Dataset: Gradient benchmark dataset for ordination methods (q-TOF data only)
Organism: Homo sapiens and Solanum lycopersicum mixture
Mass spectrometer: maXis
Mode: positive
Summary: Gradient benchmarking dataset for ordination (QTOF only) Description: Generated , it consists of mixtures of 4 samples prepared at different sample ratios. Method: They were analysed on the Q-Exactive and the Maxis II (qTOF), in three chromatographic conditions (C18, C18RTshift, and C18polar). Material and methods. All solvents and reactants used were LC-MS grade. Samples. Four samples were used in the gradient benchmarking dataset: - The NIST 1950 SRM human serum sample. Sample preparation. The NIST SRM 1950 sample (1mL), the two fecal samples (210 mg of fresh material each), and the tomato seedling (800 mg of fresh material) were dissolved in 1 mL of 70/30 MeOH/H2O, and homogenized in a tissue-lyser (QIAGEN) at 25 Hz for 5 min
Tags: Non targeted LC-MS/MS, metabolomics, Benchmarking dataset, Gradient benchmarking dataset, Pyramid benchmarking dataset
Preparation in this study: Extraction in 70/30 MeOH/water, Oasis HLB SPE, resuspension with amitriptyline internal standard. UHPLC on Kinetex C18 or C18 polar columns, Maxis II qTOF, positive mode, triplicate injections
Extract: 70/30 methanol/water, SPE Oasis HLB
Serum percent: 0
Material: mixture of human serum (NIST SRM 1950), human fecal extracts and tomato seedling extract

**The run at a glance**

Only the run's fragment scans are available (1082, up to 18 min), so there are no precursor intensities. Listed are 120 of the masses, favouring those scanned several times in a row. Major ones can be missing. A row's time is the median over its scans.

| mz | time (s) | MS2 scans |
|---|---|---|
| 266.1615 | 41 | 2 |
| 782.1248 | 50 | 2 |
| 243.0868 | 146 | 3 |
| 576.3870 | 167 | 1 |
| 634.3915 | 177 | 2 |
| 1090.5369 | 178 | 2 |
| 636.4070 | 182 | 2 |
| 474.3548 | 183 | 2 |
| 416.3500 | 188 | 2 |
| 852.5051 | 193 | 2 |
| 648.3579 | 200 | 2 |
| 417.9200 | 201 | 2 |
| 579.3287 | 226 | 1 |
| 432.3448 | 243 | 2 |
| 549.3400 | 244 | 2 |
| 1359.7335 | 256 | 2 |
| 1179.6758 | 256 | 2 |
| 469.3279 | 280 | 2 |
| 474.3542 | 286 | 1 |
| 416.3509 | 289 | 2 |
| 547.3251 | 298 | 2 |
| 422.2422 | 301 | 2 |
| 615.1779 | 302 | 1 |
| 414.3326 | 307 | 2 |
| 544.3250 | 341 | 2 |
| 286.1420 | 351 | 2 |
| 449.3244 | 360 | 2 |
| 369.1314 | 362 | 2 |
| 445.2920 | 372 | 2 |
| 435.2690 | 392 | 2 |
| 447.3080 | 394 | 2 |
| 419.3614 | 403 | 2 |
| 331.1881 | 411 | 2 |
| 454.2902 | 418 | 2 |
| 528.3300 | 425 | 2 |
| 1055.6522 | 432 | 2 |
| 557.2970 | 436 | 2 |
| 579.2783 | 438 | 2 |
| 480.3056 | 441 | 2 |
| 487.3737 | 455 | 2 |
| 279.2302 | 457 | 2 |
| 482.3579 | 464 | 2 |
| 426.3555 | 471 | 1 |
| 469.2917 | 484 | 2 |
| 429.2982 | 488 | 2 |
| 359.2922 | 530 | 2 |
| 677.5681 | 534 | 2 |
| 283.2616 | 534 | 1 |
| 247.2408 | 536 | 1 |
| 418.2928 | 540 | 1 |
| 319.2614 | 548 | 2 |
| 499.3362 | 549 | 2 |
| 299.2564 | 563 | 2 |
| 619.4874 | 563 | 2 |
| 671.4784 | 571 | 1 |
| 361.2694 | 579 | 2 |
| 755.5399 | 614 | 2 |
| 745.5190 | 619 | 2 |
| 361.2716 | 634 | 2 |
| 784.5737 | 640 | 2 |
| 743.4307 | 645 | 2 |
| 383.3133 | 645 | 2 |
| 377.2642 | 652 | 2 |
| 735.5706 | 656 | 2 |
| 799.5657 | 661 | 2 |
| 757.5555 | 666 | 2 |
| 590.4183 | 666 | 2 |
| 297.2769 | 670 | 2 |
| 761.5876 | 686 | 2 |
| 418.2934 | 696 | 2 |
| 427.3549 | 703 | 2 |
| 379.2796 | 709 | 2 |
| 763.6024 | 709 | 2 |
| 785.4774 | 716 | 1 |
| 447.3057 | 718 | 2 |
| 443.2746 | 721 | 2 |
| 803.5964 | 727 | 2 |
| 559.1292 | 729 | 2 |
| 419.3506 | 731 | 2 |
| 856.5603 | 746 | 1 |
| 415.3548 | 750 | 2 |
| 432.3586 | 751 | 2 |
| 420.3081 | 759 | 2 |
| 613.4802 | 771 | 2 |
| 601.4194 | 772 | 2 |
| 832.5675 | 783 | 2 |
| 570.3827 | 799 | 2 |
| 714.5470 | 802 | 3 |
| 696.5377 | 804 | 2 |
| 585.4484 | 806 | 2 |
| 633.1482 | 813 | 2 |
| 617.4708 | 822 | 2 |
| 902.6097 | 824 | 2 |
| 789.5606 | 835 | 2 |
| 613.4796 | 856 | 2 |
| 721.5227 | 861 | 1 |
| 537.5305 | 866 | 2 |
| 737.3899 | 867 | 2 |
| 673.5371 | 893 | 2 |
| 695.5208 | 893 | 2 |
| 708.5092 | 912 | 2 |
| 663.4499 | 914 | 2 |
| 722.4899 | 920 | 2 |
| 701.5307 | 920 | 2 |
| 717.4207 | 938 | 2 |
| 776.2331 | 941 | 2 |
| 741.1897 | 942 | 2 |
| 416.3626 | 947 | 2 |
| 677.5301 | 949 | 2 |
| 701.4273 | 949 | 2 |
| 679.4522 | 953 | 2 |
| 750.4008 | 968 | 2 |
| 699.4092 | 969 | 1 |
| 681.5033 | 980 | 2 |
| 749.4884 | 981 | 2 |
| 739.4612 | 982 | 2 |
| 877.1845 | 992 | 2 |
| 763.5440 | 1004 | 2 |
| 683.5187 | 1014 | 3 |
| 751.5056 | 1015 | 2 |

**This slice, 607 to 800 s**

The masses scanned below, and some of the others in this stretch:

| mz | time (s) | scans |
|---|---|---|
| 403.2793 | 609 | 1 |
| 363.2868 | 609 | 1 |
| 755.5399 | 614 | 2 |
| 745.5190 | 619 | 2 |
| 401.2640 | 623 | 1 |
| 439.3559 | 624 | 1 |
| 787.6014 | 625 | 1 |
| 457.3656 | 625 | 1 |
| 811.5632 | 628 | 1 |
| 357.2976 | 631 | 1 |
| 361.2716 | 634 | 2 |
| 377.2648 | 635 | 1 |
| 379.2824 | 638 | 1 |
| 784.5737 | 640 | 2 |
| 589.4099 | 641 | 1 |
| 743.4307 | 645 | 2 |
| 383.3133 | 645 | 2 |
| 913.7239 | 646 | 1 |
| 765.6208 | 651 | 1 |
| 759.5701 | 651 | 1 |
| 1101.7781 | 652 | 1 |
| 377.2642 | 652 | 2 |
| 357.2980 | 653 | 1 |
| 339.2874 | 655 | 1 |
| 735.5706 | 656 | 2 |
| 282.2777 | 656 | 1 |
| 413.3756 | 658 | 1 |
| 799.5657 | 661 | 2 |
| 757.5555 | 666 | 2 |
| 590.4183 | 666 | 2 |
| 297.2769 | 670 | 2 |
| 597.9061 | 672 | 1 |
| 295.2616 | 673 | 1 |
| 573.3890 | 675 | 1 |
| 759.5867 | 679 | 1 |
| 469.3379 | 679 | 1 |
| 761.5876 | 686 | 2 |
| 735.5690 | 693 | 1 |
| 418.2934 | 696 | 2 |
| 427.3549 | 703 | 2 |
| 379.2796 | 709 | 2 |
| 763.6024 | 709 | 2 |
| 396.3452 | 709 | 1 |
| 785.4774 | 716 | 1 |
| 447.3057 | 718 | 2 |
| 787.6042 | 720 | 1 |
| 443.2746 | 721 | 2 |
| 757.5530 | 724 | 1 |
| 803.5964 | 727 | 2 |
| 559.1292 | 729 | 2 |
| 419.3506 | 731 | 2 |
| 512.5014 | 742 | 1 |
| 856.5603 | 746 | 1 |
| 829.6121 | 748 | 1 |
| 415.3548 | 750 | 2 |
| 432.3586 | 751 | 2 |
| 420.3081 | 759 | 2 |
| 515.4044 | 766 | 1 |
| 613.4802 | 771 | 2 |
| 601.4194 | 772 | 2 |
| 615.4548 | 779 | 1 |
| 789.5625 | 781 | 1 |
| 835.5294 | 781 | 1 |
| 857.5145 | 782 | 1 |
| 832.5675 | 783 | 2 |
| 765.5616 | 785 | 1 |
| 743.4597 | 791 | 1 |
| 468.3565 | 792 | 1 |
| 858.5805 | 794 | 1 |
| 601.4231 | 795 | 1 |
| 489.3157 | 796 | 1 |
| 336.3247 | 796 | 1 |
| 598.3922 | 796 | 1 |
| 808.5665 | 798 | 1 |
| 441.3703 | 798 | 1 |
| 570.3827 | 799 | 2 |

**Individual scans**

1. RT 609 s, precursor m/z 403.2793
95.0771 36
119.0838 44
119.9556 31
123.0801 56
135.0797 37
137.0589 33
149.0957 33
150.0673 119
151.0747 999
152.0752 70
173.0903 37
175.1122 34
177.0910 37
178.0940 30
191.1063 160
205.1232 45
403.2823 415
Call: Ion formula C23H40NaO4+; adduct and structure open. This ion alone may not settle the call.
Assigned peaks:
- 123.0801 C8H11O+
- 150.0673 C9H10O2+•
- 151.0747 C9H11O2+
- 191.1063 C12H15O2+
- 403.2823 C23H40NaO4+ (precursor)

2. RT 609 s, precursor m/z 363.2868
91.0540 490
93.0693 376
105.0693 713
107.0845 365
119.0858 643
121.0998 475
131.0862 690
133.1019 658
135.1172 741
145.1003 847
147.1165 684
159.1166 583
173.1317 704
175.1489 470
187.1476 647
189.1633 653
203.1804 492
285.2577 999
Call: Ion formula C23H39O3+; adduct and structure open.
Assigned peaks:
- 91.0540 C7H7+
- 93.0693 C7H9+
- 105.0693 C8H9+
- 107.0845 C8H11+
- 119.0858 C9H11+
- 131.0862 C10H11+
- 133.1019 C10H13+
- 135.1172 C10H15+
- 145.1003 C11H13+
- 147.1165 C11H15+
- 159.1166 C12H15+
- 173.1317 C13H17+
- 187.1476 C14H19+
- 189.1633 C14H21+
- 285.2577 C21H33+ (loss of C2H6O3)

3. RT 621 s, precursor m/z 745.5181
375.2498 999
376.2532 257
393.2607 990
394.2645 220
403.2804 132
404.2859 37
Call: No confident match or formula.

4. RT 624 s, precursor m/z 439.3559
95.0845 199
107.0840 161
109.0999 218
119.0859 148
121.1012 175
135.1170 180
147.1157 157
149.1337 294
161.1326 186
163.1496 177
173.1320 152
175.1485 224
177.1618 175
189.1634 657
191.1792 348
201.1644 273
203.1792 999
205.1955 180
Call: Ion formula C30H47O2+; adduct and structure open.
Assigned peaks:
- 95.0845 C7H11+
- 119.0859 C9H11+
- 121.1012 C9H13+
- 135.1170 C10H15+
- 147.1157 C11H15+
- 161.1326 C12H17+
- 173.1320 C13H17+
- 175.1485 C13H19+
- 189.1634 C14H21+
- 191.1792 C14H23+
- 203.1792 C15H23+
- 205.1955 C15H25+

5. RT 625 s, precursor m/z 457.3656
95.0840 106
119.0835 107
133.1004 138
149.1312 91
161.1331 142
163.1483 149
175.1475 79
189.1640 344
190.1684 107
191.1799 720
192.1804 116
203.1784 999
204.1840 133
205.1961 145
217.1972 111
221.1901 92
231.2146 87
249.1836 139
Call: Tentatively Oleanolic acid, CC1(C)CCC2(C(=O)O)CCC3(C)C(=CCC4C5(C)CCC(O)C(C)(C)C5CCC43C)C2C1 or a related isomer (C30H48O3, [M+H]+).
Candidates for C30H48O3 [M+H]+, with the chance of each:
- Oleanolic acid, CC1(C)CCC2(C(=O)O)CCC3(C)C(=CCC4C5(C)CCC(O)C(C)(C)C5CCC43C)C2C1: 0.10
- Ursolic acid, CC1CCC2(C(=O)O)CCC3(C)C(=CCC4C5(C)CCC(O)C(C)(C)C5CCC43C)C2C1C: 0.10
- Katonic acid, CC1(C(=O)O)CCC2(C)CCC3(C)C(=CCC4C5(C)CCC(O)C(C)(C)C5CCC43C)C2C1: 0.07
- Ursolic acid (Malol), CC1CC(C(=O)O)C2CCC3(C)C(=CCC4C5(C)CCC(O)C(C)(C)C5CCC43C)C2C1C: 0.05
- Oleanolic Acid (Caryophyllin), CC1(C)CC(C(=O)O)C2CCC3(C)C(=CCC4C5(C)CCC(O)C(C)(C)C5CCC43C)C2C1: 0.05
- other: 0.63
Assigned peaks:
- 133.1004 C10H13+
- 149.1312 C11H17+
- 161.1331 C12H17+
- 163.1483 C12H19+
- 175.1475 C13H19+
- 189.1640 C14H21+
- 191.1799 C14H23+
- 203.1784 C15H23+
- 221.1901 C15H25O+
- 249.1836 C16H25O2+

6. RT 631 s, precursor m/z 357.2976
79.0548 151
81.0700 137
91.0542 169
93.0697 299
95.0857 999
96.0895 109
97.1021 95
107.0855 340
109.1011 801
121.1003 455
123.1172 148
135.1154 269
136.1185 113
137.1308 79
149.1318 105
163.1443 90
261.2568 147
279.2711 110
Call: C21H41O4+; most likely C21H40O4 as [M+H]+. No structure assigned.
Assigned peaks:
- 79.0548 C6H7+
- 81.0700 C6H9+
- 91.0542 C7H7+
- 93.0697 C7H9+
- 95.0857 C7H11+
- 107.0855 C8H11+
- 109.1011 C8H13+
- 121.1003 C9H13+
- 123.1172 C9H15+
- 149.1318 C11H17+
- 261.2568 C19H33+

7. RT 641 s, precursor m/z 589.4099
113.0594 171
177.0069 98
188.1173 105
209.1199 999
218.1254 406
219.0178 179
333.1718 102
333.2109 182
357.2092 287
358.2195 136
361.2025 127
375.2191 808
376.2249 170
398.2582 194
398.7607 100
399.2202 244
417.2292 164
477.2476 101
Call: Fragments with one fitting formula: 113.0594 C6H9O2+.

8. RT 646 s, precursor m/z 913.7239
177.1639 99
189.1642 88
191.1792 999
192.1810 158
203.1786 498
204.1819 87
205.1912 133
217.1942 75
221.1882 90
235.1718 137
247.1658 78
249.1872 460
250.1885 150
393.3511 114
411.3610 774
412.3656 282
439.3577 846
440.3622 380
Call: Ion formula C60H97O6+; adduct and structure open.
Assigned peaks:
- 177.1639 C13H21+
- 189.1642 C14H21+
- 191.1792 C14H23+
- 203.1786 C15H23+
- 217.1942 C16H25+
- 393.3511 C29H45+
- 411.3610 C29H47O+
- 439.3577 C30H47O2+

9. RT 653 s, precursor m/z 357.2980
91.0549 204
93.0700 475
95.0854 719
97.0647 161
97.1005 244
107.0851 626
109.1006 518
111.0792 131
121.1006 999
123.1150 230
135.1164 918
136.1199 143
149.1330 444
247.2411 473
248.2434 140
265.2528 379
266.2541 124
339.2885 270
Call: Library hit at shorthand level: MG 18:1 | C21H40O4 | [M+H]+. The chain is known only by its carbons and double bonds.
Assigned peaks:
- 93.0700 C7H9+
- 95.0854 C7H11+
- 97.0647 C6H9O+
- 97.1005 C7H13+
- 107.0851 C8H11+
- 109.1006 C8H13+
- 121.1006 C9H13+
- 135.1164 C10H15+
- 149.1330 C11H17+
- 247.2411 C18H31+
- 265.2528 C18H33O+ (loss of C3H8O3)
- 339.2885 C21H39O3+ (loss of H2O)

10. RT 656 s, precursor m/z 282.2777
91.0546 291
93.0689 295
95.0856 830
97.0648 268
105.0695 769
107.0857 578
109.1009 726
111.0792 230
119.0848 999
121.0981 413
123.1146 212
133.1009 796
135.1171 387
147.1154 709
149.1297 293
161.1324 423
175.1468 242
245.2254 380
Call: Ion formula C18H36NO+; adduct and structure open.
Assigned peaks:
- 91.0546 C7H7+
- 93.0689 C7H9+
- 95.0856 C7H11+
- 97.0648 C6H9O+
- 105.0695 C8H9+
- 107.0857 C8H11+
- 109.1009 C8H13+
- 119.0848 C9H11+
- 133.1009 C10H13+
- 135.1171 C10H15+

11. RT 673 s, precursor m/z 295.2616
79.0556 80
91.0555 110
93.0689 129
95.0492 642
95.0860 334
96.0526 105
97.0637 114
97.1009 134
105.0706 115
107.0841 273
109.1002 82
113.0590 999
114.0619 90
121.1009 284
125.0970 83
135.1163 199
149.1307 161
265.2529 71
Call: Ion formula C19H35O2+; adduct and structure open.
Assigned peaks:
- 93.0689 C7H9+
- 95.0492 C6H7O+
- 95.0860 C7H11+
- 97.0637 C6H9O+
- 97.1009 C7H13+
- 105.0706 C8H9+
- 109.1002 C8H13+
- 113.0590 C6H9O2+
- 121.1009 C9H13+
- 135.1163 C10H15+
- 265.2529 C18H33O+ (loss of CH2O)

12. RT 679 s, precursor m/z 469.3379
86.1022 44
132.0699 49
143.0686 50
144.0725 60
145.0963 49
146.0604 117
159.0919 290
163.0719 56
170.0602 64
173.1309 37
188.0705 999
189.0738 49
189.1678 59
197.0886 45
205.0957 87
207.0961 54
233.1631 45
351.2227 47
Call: Tentatively the lipid FA 18:1 amide of tryptophan (C29H44N2O3, [M+H]+). A better scan would help confirm this.
Assigned peaks:
- 145.0963 C6H13N2O2+
- 146.0604 C9H8NO+
- 159.0919 C10H11N2+
- 170.0602 C11H8NO+
- 188.0705 C11H10NO2+

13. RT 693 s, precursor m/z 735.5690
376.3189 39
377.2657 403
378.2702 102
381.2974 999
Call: Ion formula probably C42H80NaO8+. A better scan would help confirm this.
Assigned peaks:
- 377.2657 C21H38NaO4+
- 381.2974 C21H42NaO4+

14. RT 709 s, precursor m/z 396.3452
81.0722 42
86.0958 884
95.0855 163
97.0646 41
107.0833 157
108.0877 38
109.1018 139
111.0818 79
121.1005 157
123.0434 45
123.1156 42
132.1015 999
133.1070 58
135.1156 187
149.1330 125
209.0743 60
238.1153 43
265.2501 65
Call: Lipid FA 18:1 amide of leucine (C24H45NO3, [M+H]+), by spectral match. The chain is known only by its carbons and double bonds.
Assigned peaks:
- 86.0958 C5H12N+
- 95.0855 C7H11+
- 97.0646 C6H9O+
- 109.1018 C8H13+
- 121.1005 C9H13+
- 132.1015 C6H14NO2+
- 135.1156 C10H15+
- 149.1330 C11H17+

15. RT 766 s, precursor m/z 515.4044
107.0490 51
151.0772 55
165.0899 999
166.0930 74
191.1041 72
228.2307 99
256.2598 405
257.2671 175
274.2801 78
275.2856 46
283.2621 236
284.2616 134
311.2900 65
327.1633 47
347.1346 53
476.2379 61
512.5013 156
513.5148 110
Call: Ion formula probably C33H55O4+.
Assigned peaks:
- 107.0490 C7H7O+
- 165.0899 C10H13O2+
- 283.2621 C18H35O2+

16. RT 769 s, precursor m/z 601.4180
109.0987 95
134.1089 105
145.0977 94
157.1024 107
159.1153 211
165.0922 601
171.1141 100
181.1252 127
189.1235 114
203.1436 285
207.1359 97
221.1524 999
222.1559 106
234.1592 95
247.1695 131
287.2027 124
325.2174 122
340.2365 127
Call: No annotation.

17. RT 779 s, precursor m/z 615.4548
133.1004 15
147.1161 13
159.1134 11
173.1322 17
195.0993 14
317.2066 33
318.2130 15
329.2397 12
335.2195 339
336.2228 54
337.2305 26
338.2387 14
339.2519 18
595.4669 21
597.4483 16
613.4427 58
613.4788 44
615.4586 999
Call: Ion formula probably C36H64NaO6+.
Assigned peaks:
- 133.1004 C10H13+
- 173.1322 C13H17+
- 195.0993 C9H16NaO3+
- 335.2195 C18H32NaO4+
- 339.2519 C20H35O4+
- 597.4483 C36H62NaO5+ (loss of H2O)
- 615.4586 C36H64NaO6+ (precursor)

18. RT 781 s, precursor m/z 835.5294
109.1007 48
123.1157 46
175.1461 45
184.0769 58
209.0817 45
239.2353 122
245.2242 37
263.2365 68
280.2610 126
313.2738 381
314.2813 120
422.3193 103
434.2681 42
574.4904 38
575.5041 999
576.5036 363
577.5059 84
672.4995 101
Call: Tentatively the lipid PI 34:2 (C43H79O13P, [M+H]+).
Assigned peaks:
- 109.1007 C8H13+
- 123.1157 C9H15+
- 263.2365 C18H31O+
- 313.2738 C19H37O3+
- 575.5041 C37H67O4+

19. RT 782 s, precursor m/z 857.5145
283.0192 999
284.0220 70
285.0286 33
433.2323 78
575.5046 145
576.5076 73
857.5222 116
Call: Appears at about the same time as scan 18, and together they fit one molecule, C43H79O13P, as [M+H]+ there and [M+Na]+ here. That would make the ion C43H79NaO13P+.
Assigned peaks:
- 283.0192 C6H13NaO9P+
- 575.5046 C37H67O4+
- 857.5222 C43H79NaO13P+ (precursor)

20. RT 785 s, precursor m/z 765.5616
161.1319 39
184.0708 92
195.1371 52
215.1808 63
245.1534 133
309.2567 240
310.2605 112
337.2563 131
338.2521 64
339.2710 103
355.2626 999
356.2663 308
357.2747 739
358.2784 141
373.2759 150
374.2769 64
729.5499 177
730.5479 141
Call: Ion formula probably C48H77O7+. A better scan would help confirm this.

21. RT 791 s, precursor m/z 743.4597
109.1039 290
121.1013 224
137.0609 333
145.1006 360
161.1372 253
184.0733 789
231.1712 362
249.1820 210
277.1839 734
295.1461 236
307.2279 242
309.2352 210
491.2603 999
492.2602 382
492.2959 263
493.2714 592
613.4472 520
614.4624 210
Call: Fragments with one fitting formula: 145.1006 C11H13+, 121.1013 C9H13+.

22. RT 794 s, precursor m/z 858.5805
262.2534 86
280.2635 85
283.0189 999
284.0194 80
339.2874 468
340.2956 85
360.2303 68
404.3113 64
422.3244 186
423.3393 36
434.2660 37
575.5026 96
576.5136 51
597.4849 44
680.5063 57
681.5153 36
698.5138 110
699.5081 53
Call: Ion formula probably C46H85NO11P+. A better scan would help confirm this.

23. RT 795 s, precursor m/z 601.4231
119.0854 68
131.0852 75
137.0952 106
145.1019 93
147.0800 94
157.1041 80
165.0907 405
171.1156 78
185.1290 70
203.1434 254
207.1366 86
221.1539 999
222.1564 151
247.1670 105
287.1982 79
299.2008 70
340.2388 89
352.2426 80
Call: Ion formula probably C40H57O4+.
Assigned peaks:
- 119.0854 C9H11+
- 131.0852 C10H11+
- 137.0952 C9H13O+
- 147.0800 C10H11O+
- 165.0907 C10H13O2+
- 171.1156 C13H15+
- 203.1434 C14H19O+
- 207.1366 C13H19O2+
- 221.1539 C14H21O2+
- 299.2008 C20H27O2+

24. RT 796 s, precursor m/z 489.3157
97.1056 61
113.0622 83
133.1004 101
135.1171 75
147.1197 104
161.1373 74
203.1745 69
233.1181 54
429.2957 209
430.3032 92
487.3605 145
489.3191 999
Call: Ion formula probably C27H46NaO6+.

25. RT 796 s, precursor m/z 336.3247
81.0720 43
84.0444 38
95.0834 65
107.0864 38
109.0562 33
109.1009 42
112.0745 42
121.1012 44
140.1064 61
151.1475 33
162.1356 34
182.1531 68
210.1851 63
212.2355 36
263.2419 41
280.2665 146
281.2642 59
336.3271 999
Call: Ion formula probably C22H42NO+.

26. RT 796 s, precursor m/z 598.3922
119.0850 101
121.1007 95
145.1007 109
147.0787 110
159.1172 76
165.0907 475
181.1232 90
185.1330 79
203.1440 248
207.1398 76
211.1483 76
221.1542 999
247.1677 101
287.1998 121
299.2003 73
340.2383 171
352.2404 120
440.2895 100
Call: Fragments with one fitting formula: 159.1172 C12H15+, 145.1007 C11H13+, 121.1007 C9H13+, 119.0850 C9H11+.

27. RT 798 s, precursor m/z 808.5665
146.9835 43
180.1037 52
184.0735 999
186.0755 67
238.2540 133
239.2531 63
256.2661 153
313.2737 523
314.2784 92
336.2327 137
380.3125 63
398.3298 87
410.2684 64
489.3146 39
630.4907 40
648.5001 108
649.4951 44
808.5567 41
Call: C42H83NO11P+; most likely C42H82NO11P as [M+H]+. No structure assigned. A better scan would help confirm this.
Candidates for C42H82NO11P [M+H]+, with the chance of each:
- CCCCCCCCCCCCCCCC(=O)OCC(COP(=O)([O-])OCC[N+](C)(C)C)OC(=O)CCCCCCCC1OOC(CCCCCCCC)O1: 0.29
- other: 0.71
Assigned peaks:
- 146.9835 C4H4O4P+
- 184.0735 C5H15NO4P+
- 313.2737 C19H37O3+
- 336.2327 C23H30NO+
- 410.2684 C26H36NO3+
- 649.4951 C39H70O5P+

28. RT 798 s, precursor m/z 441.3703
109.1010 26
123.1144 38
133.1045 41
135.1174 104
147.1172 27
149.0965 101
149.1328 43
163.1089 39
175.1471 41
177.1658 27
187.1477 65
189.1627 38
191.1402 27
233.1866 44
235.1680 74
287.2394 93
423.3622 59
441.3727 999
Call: Ion formula C30H49O2+; adduct and structure open.

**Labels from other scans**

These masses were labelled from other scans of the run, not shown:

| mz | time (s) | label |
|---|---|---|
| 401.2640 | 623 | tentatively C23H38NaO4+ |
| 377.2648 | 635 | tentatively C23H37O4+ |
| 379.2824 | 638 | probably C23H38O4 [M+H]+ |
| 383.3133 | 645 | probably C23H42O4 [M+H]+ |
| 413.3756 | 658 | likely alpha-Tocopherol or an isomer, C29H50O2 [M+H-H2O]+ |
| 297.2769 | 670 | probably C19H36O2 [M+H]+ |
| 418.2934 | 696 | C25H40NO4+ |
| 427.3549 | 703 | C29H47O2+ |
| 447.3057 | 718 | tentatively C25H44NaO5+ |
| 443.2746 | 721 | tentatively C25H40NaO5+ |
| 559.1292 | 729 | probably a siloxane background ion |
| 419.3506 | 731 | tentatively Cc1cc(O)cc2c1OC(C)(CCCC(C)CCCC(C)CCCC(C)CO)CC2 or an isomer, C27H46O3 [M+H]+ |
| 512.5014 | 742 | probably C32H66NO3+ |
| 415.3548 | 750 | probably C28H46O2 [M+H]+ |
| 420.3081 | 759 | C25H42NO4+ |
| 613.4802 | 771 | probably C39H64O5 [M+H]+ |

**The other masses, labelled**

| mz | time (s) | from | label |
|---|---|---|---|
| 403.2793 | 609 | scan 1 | probably C23H40NaO4+ |
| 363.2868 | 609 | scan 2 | C23H39O3+ |
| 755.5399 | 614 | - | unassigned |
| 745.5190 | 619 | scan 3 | unassigned |
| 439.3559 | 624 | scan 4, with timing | probably [M+H-H2O]+ of the molecule that gives 457.3656 (tentatively Oleanolic acid or an isomer) |
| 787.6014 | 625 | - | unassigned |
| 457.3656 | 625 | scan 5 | tentatively Oleanolic acid or an isomer, C30H48O3 [M+H]+ |
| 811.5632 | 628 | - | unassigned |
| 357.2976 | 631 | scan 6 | probably C21H40O4 [M+H]+ |
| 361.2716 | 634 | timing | probably [M+H-H2O]+ of the molecule that gives 379.2824 (C23H38O4) |
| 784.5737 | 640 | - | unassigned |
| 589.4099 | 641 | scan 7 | unassigned |
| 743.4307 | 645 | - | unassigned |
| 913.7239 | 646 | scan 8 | C60H97O6+ |
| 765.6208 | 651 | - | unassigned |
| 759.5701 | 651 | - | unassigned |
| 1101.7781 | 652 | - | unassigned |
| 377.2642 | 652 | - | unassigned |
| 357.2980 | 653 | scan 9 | putatively MG 18:1, C21H40O4 [M+H]+ |
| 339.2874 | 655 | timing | probably [M+H-H2O]+ of the molecule that gives 357.2980 (putatively MG 18:1) |
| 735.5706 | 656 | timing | probably [2M+Na]+ of the molecule that gives 357.2980 (putatively MG 18:1) |
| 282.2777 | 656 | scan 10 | C18H36NO+ |
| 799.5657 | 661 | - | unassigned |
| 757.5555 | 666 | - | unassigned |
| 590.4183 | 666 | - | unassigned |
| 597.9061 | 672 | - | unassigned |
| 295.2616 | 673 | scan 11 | C19H35O2+ |
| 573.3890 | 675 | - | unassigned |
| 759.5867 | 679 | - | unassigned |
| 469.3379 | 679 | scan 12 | tentatively FA 18:1 amide of tryptophan, C29H44N2O3 [M+H]+ |
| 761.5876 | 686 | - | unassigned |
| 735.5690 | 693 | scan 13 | tentatively C42H80NaO8+ |
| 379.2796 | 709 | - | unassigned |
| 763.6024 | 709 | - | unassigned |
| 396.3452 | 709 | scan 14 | putatively FA 18:1 amide of leucine, C24H45NO3 [M+H]+ |
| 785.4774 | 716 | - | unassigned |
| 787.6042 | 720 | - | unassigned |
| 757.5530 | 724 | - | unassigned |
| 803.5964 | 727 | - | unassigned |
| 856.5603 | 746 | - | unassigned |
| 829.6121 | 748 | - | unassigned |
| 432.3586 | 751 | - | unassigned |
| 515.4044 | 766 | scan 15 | tentatively C33H55O4+ |
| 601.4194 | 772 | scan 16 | unassigned |
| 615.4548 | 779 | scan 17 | tentatively C36H64NaO6+ |
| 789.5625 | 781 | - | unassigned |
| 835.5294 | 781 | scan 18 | tentatively PI 34:2, C43H79O13P [M+H]+ |
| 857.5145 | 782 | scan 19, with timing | probably [M+Na]+ of the molecule that gives 835.5294 (tentatively PI 34:2) |
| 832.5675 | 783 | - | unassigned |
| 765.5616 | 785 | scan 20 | tentatively C48H77O7+ |
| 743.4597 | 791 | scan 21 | unassigned |
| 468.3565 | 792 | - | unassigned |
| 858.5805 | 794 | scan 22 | tentatively C46H85NO11P+ |
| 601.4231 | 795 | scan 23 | tentatively C40H57O4+ |
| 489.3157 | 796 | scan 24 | tentatively C27H46NaO6+ |
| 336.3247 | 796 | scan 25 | tentatively C22H42NO+ |
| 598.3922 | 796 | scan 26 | unassigned |
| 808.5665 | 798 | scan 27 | probably C42H82NO11P [M+H]+ |
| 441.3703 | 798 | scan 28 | probably C30H49O2+ |
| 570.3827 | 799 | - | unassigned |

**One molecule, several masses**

- At 625 s, 2 masses probably come from one molecule, tentatively Oleanolic acid or an isomer (C30H48O3): 457.3656 [M+H]+ and 439.3559 [M+H-H2O]+.
- At 638 s, 2 masses probably come from one molecule, C23H38O4: 379.2824 [M+H]+ and 361.2716 [M+H-H2O]+.
- At 653 s, 3 masses probably come from one molecule, putatively MG 18:1 (C21H40O4): 357.2980 [M+H]+, 339.2874 [M+H-H2O]+ and 735.5706 [2M+Na]+.
- At 781 s, 2 masses probably come from one molecule, tentatively PI 34:2 (C43H79O13P): 835.5294 [M+H]+ and 857.5145 [M+Na]+.